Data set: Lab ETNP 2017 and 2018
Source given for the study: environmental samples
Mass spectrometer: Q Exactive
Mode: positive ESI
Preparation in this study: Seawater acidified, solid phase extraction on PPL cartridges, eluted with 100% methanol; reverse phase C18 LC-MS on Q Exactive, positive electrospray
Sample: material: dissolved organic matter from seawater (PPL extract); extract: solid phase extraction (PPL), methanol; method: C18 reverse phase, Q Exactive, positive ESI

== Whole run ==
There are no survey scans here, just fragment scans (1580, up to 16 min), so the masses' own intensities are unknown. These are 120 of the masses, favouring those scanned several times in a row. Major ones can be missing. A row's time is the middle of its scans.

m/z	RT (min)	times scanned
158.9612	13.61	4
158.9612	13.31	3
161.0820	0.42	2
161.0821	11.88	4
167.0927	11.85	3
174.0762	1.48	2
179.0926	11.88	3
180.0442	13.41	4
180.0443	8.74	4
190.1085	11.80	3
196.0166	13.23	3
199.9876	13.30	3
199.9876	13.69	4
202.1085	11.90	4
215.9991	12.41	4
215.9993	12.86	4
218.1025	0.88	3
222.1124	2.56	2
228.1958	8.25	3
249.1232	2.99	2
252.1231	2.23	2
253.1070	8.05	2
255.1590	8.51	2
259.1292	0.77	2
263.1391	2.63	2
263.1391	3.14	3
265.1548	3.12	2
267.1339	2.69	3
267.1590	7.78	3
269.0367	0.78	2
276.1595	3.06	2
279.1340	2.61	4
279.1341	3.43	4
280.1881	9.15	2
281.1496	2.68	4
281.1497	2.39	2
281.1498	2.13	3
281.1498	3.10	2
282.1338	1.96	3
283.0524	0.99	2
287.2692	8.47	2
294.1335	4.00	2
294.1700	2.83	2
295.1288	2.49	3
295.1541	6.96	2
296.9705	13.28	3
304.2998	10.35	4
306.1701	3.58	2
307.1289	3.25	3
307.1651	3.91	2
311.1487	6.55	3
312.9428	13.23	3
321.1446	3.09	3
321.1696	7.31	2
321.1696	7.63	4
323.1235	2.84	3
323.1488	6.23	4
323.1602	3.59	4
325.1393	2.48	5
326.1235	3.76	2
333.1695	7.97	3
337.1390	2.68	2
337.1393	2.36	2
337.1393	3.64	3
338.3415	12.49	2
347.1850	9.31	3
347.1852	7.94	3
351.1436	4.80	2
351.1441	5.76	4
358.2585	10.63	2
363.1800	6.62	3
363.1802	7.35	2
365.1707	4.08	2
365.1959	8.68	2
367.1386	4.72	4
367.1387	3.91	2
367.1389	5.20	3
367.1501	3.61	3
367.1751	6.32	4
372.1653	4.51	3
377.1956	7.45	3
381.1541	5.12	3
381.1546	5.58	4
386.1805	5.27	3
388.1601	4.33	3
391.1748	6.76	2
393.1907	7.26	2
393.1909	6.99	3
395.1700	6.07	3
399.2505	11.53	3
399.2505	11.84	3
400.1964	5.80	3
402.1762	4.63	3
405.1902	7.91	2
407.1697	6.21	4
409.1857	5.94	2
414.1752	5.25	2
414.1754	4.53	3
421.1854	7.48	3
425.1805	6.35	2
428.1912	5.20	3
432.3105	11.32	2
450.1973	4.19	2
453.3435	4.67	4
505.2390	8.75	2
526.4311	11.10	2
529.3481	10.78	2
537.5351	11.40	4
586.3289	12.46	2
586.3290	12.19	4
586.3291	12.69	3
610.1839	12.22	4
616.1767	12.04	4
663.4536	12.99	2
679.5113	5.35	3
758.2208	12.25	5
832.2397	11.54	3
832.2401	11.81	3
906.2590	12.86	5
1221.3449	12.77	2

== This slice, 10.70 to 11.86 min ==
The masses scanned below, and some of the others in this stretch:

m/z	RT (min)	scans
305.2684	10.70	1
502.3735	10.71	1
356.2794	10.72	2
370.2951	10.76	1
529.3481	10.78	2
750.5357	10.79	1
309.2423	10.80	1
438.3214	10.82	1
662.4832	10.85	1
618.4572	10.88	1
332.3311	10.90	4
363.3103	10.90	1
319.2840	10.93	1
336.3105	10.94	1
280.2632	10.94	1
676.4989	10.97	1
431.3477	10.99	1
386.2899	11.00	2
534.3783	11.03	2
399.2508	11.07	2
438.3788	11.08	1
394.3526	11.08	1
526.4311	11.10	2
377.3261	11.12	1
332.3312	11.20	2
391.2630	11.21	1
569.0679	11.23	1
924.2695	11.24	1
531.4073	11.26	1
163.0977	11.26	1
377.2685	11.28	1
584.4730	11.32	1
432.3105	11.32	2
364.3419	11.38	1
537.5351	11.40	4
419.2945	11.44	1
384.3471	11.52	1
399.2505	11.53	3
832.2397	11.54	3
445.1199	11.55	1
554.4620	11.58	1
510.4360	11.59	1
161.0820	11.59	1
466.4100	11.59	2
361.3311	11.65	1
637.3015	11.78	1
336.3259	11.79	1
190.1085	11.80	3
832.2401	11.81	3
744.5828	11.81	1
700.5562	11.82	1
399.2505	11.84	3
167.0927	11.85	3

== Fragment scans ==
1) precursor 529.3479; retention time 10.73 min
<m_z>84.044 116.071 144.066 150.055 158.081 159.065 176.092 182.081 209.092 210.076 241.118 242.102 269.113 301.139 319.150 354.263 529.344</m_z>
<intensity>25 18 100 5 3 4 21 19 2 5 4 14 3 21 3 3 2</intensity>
Likely formula C27H48N2O8 ([M+H]+, ion C27H49N2O8+). Confidence 0.97.
Chance of each structure for C27H48N2O8 [M+H]+: CCCCCCCCCCCCCC(=O)NC(CCC(=O)NC(CCC(=O)OC)C(=O)OC)C(=O)OC (in silico): 0.15; none of these: 0.85
Annotated peaks: m/z 84.044 C4H6NO+; m/z 116.071 C5H10NO2+; m/z 144.066 C6H10NO3+; m/z 150.055 C8H8NO2+; m/z 176.092 C7H14NO4+; m/z 182.081 C9H12NO3+; m/z 210.076 C10H12NO4+; m/z 242.102 C11H16NO5+; m/z 301.139 C13H21N2O6+; m/z 529.344 precursor

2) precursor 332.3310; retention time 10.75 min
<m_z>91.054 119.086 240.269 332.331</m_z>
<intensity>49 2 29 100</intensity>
[M]+ of C23H42N: Benzyl-dimethyl-tetradecylammonium, CCCCCCCCCCCCCC[N+](C)(C)Cc1ccccc1, or an isomer much like it. Confidence 0.99. Likely class: Benzene and substituted derivatives.
Annotated peaks: m/z 91.054 C7H7+; m/z 119.086 C9H11+; m/z 240.269 C16H34N+; m/z 332.331 precursor

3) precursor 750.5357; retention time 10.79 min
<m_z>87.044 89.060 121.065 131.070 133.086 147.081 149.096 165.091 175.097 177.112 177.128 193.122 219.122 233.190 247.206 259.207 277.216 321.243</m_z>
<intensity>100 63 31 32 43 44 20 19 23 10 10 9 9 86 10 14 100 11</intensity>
Likely formula C39H72O12 ([M+NH4]+, ion C39H76NO12+). Confidence 0.97.
Annotated peaks: m/z 87.044 C4H7O2+; m/z 89.060 C4H9O2+; m/z 121.065 C8H9O+; m/z 131.070 C6H11O3+; m/z 133.086 C6H13O3+; m/z 147.081 C10H11O+; m/z 149.096 C10H13O+; m/z 165.091 C10H13O2+; m/z 175.097 C8H15O4+; m/z 177.112 C8H17O4+; m/z 177.128 C12H17O+; m/z 193.122 C12H17O2+; m/z 219.122 C10H19O5+; m/z 233.190 C16H25O+; m/z 247.206 C17H27O+; m/z 259.207 C18H27O+; m/z 277.216 C18H29O2+; m/z 321.243 C20H33O3+

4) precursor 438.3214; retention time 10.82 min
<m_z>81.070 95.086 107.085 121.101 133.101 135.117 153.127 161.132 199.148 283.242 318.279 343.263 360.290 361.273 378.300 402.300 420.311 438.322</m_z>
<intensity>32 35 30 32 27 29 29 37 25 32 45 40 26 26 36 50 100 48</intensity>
Composition C25H44NO5+; not identified further. Confidence 0.99.
Annotated peaks: m/z 81.070 C6H9+; m/z 95.086 C7H11+; m/z 107.085 C8H11+; m/z 121.101 C9H13+; m/z 133.101 C10H13+; m/z 135.117 C10H15+; m/z 153.127 C10H17O+; m/z 161.132 C12H17+; m/z 199.148 C15H19+; m/z 318.279 C21H36NO+; m/z 343.263 C23H35O2+; m/z 360.290 C23H38NO2+; m/z 361.273 C23H37O3+; m/z 378.300 C23H40NO3+; m/z 402.300 C25H40NO3+; m/z 420.311 C25H42NO4+; m/z 438.322 precursor

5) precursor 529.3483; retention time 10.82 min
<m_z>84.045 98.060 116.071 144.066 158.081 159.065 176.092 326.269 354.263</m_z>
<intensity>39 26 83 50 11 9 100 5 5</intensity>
Likely formula C27H48N2O8 ([M+H]+, ion C27H49N2O8+). Confidence 0.94. Likely class: Carboxylic acids and derivatives.
Annotated peaks: m/z 84.045 C4H6NO+; m/z 98.060 C5H8NO+; m/z 116.071 C5H10NO2+; m/z 144.066 C6H10NO3+; m/z 158.081 C7H12NO3+; m/z 159.065 C7H11O4+; m/z 176.092 C7H14NO4+; m/z 326.269 C19H36NO3+; m/z 354.263 C20H36NO4+

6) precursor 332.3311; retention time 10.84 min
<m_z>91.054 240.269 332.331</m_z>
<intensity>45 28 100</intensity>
[M]+ of C23H42N: Benzyl-dimethyl-tetradecylammonium, CCCCCCCCCCCCCC[N+](C)(C)Cc1ccccc1, or an isomer much like it. Confidence 0.99. Likely class: Benzene and substituted derivatives.
Annotated peaks: m/z 91.054 C7H7+; m/z 240.269 C16H34N+; m/z 332.331 precursor

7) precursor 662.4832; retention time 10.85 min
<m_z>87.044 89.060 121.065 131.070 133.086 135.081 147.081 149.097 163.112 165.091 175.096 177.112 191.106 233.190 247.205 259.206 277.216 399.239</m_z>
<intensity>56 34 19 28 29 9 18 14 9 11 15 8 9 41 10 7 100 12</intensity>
Likely formula C35H64O10 ([M+NH4]+, ion C35H68NO10+). Confidence 0.94.
Annotated peaks: m/z 87.044 C4H7O2+; m/z 121.065 C8H9O+; m/z 131.070 C6H11O3+; m/z 135.081 C9H11O+; m/z 147.081 C10H11O+; m/z 149.097 C10H13O+; m/z 163.112 C11H15O+; m/z 165.091 C10H13O2+; m/z 175.096 C8H15O4+; m/z 191.106 C12H15O2+; m/z 233.190 C16H25O+; m/z 247.205 C17H27O+; m/z 259.206 C18H27O+; m/z 277.216 C18H29O2+

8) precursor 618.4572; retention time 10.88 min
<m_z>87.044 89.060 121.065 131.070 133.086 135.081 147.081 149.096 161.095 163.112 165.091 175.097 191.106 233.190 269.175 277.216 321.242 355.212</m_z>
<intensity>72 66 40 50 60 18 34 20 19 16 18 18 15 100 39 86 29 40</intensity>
Likely formula C33H60O9 ([M+NH4]+, ion C33H64NO9+). Confidence 0.95.
Annotated peaks: m/z 87.044 C4H7O2+; m/z 121.065 C8H9O+; m/z 131.070 C6H11O3+; m/z 135.081 C9H11O+; m/z 147.081 C10H11O+; m/z 149.096 C10H13O+; m/z 161.095 C11H13O+; m/z 163.112 C11H15O+; m/z 165.091 C10H13O2+; m/z 175.097 C8H15O4+; m/z 191.106 C12H15O2+; m/z 233.190 C16H25O+; m/z 269.175 C15H25O4+; m/z 277.216 C18H29O2+; m/z 321.242 C20H33O3+

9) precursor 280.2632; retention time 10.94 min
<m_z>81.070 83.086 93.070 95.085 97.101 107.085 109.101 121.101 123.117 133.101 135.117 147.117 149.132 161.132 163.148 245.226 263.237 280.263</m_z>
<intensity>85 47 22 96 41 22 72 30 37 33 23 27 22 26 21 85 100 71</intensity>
Composition C18H34NO+; not identified further. Confidence 1.00. Likely class: Fatty Acyls.
Annotated peaks: m/z 81.070 C6H9+; m/z 83.086 C6H11+; m/z 93.070 C7H9+; m/z 95.085 C7H11+; m/z 97.101 C7H13+; m/z 107.085 C8H11+; m/z 109.101 C8H13+; m/z 121.101 C9H13+; m/z 123.117 C9H15+; m/z 133.101 C10H13+; m/z 135.117 C10H15+; m/z 147.117 C11H15+; m/z 149.132 C11H17+; m/z 163.148 C12H19+; m/z 245.226 C18H29+; m/z 263.237 C18H31O+; m/z 280.263 precursor

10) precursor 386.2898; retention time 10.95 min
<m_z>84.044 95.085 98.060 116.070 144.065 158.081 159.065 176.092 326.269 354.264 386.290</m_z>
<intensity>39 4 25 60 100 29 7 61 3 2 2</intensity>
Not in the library, but it fragments like aminoadipic-acid-C14:0 (CCCCCCCCCCCCCC(=O)NC(CCCC(=O)O)C(=O)O) offset by +14.0157 = +CH2. 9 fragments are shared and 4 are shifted. So [M+H]+ of C21H39NO5. Suggests one more CH2 (methylated form or homolog).
Annotated peaks: m/z 84.044 C4H6NO+; m/z 95.085 C7H11+; m/z 98.060 C5H8NO+; m/z 116.070 C5H10NO2+; m/z 144.065 C6H10NO3+; m/z 158.081 C7H12NO3+; m/z 159.065 C7H11O4+; m/z 176.092 C7H14NO4+; m/z 326.269 C19H36NO3+; m/z 354.264 C20H36NO4+; m/z 386.290 precursor

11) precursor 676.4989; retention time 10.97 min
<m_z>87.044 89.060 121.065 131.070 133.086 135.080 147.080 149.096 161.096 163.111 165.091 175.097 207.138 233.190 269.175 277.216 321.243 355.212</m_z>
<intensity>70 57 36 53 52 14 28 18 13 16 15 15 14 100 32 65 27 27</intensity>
Likely formula C36H66O10 ([M+NH4]+, ion C36H70NO10+). Confidence 0.94.
Chance of each structure for C36H66O10 [M+NH4]+: CCCCCCCCCCCCc1ccc(OCCOCCOCCOCCOCCOCCOCCOCCOCCO)cc1: 0.07; CCCCOCCOCCOCCOCCOCCOCCOCCOCCOCCOc1ccc(C(C)(C)CC(C)(C)C)cc1 (in silico): 0.05; CCCCCCCCc1ccc(OCCOCCOCCOCCOCCOCCOCCOCCOCCOCCCC)cc1: 0.04; none of these: 0.84
Annotated peaks: m/z 87.044 C4H7O2+; m/z 121.065 C8H9O+; m/z 131.070 C6H11O3+; m/z 135.080 C9H11O+; m/z 147.080 C10H11O+; m/z 149.096 C10H13O+; m/z 161.096 C11H13O+; m/z 163.111 C11H15O+; m/z 165.091 C10H13O2+; m/z 175.097 C8H15O4+; m/z 207.138 C13H19O2+; m/z 233.190 C16H25O+; m/z 269.175 C15H25O4+; m/z 277.216 C18H29O2+; m/z 321.243 C20H33O3+; m/z 355.212 C19H31O6+

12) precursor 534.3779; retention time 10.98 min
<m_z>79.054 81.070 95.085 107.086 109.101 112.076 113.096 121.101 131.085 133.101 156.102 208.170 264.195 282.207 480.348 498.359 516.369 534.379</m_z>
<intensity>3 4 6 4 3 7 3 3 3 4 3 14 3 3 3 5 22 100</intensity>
Composition C31H52NO6+; not identified further. Confidence 0.97.
Annotated peaks: m/z 79.054 C6H7+; m/z 81.070 C6H9+; m/z 95.085 C7H11+; m/z 107.086 C8H11+; m/z 109.101 C8H13+; m/z 112.076 C6H10NO+; m/z 113.096 C7H13O+; m/z 121.101 C9H13+; m/z 131.085 C10H11+; m/z 133.101 C10H13+; m/z 156.102 C8H14NO2+; m/z 208.170 C13H22NO+; m/z 264.195 C16H26NO2+; m/z 480.348 C31H46NO3+; m/z 498.359 C31H48NO4+; m/z 516.369 C31H50NO5+; m/z 534.379 precursor

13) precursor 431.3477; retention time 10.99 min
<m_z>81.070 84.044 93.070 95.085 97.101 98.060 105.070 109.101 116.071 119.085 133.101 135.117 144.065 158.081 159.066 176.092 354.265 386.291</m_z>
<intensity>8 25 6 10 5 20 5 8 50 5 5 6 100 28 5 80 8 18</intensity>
Likely formula C23H43NO5 ([M+NH4]+, ion C23H47N2O5+). Confidence 0.96. Likely class: Carboxylic acids and derivatives.
Annotated peaks: m/z 81.070 C6H9+; m/z 84.044 C4H6NO+; m/z 93.070 C7H9+; m/z 95.085 C7H11+; m/z 97.101 C7H13+; m/z 98.060 C5H8NO+; m/z 105.070 C8H9+; m/z 109.101 C8H13+; m/z 116.071 C5H10NO2+; m/z 119.085 C9H11+; m/z 133.101 C10H13+; m/z 135.117 C10H15+; m/z 144.065 C6H10NO3+; m/z 158.081 C7H12NO3+; m/z 159.066 C7H11O4+; m/z 176.092 C7H14NO4+; m/z 386.291 C21H40NO5+

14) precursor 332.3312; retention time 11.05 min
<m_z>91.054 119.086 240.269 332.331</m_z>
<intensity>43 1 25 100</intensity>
[M]+ of C23H42N: Benzyl-dimethyl-tetradecylammonium, CCCCCCCCCCCCCC[N+](C)(C)Cc1ccccc1, or an isomer much like it. Confidence 0.99. Likely class: Benzene and substituted derivatives.
Annotated peaks: m/z 91.054 C7H7+; m/z 240.269 C16H34N+; m/z 332.331 precursor

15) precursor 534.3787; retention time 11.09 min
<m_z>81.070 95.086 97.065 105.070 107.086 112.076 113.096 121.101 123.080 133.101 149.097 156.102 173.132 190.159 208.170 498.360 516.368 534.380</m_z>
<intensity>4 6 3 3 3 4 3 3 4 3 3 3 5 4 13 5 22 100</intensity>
Composition C31H52NO6+; not identified further. Confidence 0.97.
Annotated peaks: m/z 81.070 C6H9+; m/z 95.086 C7H11+; m/z 97.065 C6H9O+; m/z 105.070 C8H9+; m/z 107.086 C8H11+; m/z 112.076 C6H10NO+; m/z 113.096 C7H13O+; m/z 121.101 C9H13+; m/z 123.080 C8H11O+; m/z 133.101 C10H13+; m/z 149.097 C10H13O+; m/z 156.102 C8H14NO2+; m/z 173.132 C13H17+; m/z 190.159 C13H20N+; m/z 208.170 C13H22NO+; m/z 516.368 C31H50NO5+; m/z 534.380 precursor

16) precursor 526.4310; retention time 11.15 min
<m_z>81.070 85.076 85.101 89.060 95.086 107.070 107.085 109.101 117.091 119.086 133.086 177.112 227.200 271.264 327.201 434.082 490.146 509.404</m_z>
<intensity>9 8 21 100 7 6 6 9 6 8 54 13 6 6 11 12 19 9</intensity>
Likely formula C27H56O8 ([M+NH4]+, ion C27H60NO8+). Confidence 0.93.
Annotated peaks: m/z 81.070 C6H9+; m/z 85.101 C6H13+; m/z 95.086 C7H11+; m/z 107.070 C4H11O3+; m/z 107.085 C8H11+; m/z 109.101 C8H13+; m/z 117.091 C6H13O2+; m/z 119.086 C9H11+; m/z 227.200 C14H27O2+; m/z 271.264 C17H35O2+; m/z 327.201 C14H31O8+; m/z 509.404 C27H57O8+

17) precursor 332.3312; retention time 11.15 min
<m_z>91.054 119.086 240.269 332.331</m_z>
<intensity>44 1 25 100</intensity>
[M]+ of C23H42N: Benzyl-dimethyl-tetradecylammonium, CCCCCCCCCCCCCC[N+](C)(C)Cc1ccccc1, or an isomer much like it. Confidence 0.99. Likely class: Benzene and substituted derivatives.
Annotated peaks: m/z 91.054 C7H7+; m/z 240.269 C16H34N+; m/z 332.331 precursor

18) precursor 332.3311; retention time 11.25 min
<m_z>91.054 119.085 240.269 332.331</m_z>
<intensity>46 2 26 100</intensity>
[M]+ of C23H42N: Benzyl-dimethyl-tetradecylammonium, CCCCCCCCCCCCCC[N+](C)(C)Cc1ccccc1, or an isomer much like it. Confidence 0.98. Likely class: Benzene and substituted derivatives.
Annotated peaks: m/z 91.054 C7H7+; m/z 240.269 C16H34N+; m/z 332.331 precursor

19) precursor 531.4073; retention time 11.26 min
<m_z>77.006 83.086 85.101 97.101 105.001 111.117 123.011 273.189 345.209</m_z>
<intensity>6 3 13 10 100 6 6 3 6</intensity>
Likely formula C30H58O5S ([M+H]+, ion C30H59O5S+). Confidence 0.97. Likely class: Carboxylic acids and derivatives.
Chance of each structure for C30H58O5S [M+H]+: Didodecyl 3,3'-sulphinylbispropionate, CCCCCCCCCCCCOC(=O)CC[S+]([O-])CCC(=O)OCCCCCCCCCCCC: 0.44; CCCCCCCCCCCCOC(=O)CCSCCC(=O)OCCCCCCC(O)CCCCC: 0.04; CCCCCCCCCCCCOC(=O)CCSCC(O)C(=O)OCCCCCCCCCCCC: 0.03; CCCCCCCCCCCCOC(=O)CCSCCC(=O)OCCCCCCCCCCCCO (in silico): 0.03; none of these: 0.46
Annotated peaks: m/z 77.006 C2H5OS+; m/z 85.101 C6H13+; m/z 97.101 C7H13+; m/z 105.001 C3H5O2S+; m/z 111.117 C8H15+; m/z 123.011 C3H7O3S+; m/z 345.209 C18H33O4S+

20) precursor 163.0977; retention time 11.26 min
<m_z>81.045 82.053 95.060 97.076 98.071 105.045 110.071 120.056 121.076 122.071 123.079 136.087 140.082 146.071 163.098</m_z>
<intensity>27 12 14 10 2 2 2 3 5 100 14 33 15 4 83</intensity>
Composition C8H11N4+; not identified further. Confidence 1.00.
Annotated peaks: m/z 81.045 C4H5N2+; m/z 95.060 C5H7N2+; m/z 97.076 C5H9N2+; m/z 121.076 C7H9N2+; m/z 122.071 C6H8N3+; m/z 123.079 C6H9N3+•; m/z 136.087 C7H10N3+; m/z 163.098 precursor

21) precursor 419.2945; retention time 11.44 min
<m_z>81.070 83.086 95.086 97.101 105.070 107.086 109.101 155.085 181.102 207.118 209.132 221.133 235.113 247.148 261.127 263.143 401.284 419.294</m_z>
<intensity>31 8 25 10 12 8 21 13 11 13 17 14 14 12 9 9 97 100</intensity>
Composition C29H39O2+; not identified further. Confidence 0.91.
Annotated peaks: m/z 81.070 C6H9+; m/z 83.086 C6H11+; m/z 95.086 C7H11+; m/z 97.101 C7H13+; m/z 105.070 C8H9+; m/z 107.086 C8H11+; m/z 109.101 C8H13+; m/z 155.085 C12H11+; m/z 181.102 C14H13+; m/z 207.118 C16H15+; m/z 209.132 C16H17+; m/z 221.133 C17H17+; m/z 235.113 C17H15O+; m/z 247.148 C19H19+; m/z 261.127 C19H17O+; m/z 263.143 C19H19O+; m/z 401.284 C29H37O+; m/z 419.294 precursor

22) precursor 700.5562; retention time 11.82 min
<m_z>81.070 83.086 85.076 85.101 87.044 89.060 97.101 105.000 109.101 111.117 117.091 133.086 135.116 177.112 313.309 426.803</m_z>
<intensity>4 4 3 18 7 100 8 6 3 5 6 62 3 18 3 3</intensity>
Likely formula C36H74O11 ([M+NH4]+, ion C36H78NO11+). Confidence 0.95. Likely class: Organooxygen compounds.
Chance of each structure for C36H74O11 [M+NH4]+: CCCCCCCCCCCCCCCCOCCOCCOCCOCCOCCOCCOCCOCCOCCOCCO: 0.50; none of these: 0.50
Annotated peaks: m/z 83.086 C6H11+; m/z 85.101 C6H13+; m/z 87.044 C4H7O2+; m/z 89.060 C4H9O2+; m/z 97.101 C7H13+; m/z 111.117 C8H15+; m/z 117.091 C6H13O2+; m/z 133.086 C6H13O3+; m/z 177.112 C8H17O4+

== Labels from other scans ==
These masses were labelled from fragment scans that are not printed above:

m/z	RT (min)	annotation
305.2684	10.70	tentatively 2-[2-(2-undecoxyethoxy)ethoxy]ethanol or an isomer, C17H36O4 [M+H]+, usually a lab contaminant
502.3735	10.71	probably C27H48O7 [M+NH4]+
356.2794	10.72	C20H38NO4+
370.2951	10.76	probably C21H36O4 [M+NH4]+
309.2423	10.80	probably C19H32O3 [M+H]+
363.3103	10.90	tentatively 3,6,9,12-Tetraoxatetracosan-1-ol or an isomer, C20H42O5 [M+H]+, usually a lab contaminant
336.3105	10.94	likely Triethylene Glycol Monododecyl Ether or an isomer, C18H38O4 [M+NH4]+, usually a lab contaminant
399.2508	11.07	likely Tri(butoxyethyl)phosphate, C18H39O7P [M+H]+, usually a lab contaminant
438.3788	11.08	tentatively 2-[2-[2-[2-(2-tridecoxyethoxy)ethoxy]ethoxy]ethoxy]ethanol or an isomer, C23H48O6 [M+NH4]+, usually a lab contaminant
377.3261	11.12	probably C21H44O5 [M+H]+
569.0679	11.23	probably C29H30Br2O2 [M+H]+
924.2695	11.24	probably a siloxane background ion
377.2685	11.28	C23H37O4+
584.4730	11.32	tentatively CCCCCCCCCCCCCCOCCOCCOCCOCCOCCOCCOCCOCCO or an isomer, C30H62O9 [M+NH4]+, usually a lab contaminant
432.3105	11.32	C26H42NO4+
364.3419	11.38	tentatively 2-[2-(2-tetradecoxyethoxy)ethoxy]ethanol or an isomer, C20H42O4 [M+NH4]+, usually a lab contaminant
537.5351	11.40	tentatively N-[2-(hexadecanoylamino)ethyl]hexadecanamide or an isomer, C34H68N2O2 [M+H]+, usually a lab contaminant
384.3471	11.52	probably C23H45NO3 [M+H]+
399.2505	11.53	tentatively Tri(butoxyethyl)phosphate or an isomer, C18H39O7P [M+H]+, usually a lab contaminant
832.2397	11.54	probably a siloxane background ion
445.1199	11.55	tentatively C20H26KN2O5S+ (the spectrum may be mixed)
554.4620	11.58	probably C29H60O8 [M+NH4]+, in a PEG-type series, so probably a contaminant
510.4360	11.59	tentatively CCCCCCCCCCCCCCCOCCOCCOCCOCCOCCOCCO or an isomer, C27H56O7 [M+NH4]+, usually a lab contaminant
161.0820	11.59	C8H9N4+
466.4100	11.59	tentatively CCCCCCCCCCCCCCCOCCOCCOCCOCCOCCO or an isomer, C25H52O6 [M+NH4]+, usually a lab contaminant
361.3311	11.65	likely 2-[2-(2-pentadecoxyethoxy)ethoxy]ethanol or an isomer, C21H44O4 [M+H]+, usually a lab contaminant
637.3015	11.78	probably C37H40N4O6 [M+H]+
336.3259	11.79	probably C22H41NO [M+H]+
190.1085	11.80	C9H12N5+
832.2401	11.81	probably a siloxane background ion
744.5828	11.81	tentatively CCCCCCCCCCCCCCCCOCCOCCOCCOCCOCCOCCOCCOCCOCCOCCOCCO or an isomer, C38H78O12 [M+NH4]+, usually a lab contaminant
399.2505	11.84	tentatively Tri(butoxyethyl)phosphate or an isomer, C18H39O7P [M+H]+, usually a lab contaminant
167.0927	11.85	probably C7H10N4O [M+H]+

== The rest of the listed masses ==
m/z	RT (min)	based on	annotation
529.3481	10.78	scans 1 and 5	probably C27H48N2O8 [M+H]+
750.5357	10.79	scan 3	probably C39H72O12 [M+NH4]+
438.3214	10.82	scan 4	C25H44NO5+
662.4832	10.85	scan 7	probably C35H64O10 [M+NH4]+
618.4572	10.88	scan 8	probably C33H60O9 [M+NH4]+
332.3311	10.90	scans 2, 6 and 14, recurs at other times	Benzyl-dimethyl-tetradecylammonium or an isomer, C23H42N [M]+, usually a lab contaminant (perhaps background, or a peak's tail)
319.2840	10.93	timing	probably [M+H]+ of the molecule that gives 336.3105 (likely Triethylene Glycol Monododecyl Ether or an isomer), usually a lab contaminant
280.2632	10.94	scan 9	C18H34NO+
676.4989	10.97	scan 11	probably C36H66O10 [M+NH4]+
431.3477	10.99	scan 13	probably C23H43NO5 [M+NH4]+
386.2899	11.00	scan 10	probably C21H39NO5 [M+H]+
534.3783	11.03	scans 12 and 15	C31H52NO6+
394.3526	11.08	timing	probably [M+NH4]+ of the molecule that gives 377.3261 (C21H44O5)
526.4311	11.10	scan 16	probably C27H56O8 [M+NH4]+, in a PEG-type series, so probably a contaminant
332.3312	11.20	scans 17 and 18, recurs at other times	Benzyl-dimethyl-tetradecylammonium or an isomer, C23H42N [M]+, usually a lab contaminant (perhaps background, or a peak's tail)
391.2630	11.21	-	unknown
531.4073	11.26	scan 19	probably C30H58O5S [M+H]+
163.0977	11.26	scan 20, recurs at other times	C8H11N4+ (perhaps background, or a peak's tail)
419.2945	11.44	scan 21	C29H39O2+
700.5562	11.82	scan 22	probably C36H74O11 [M+NH4]+, in a PEG-type series, so probably a contaminant

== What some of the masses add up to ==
- At 10.94 min, 2 masses probably come from one molecule, likely Triethylene Glycol Monododecyl Ether or an isomer (C18H38O4), usually a lab contaminant: 336.3105 [M+NH4]+ and 319.2840 [M+H]+.
- At 11.12 min, 2 masses probably come from one molecule, C21H44O5: 377.3261 [M+H]+ and 394.3526 [M+NH4]+.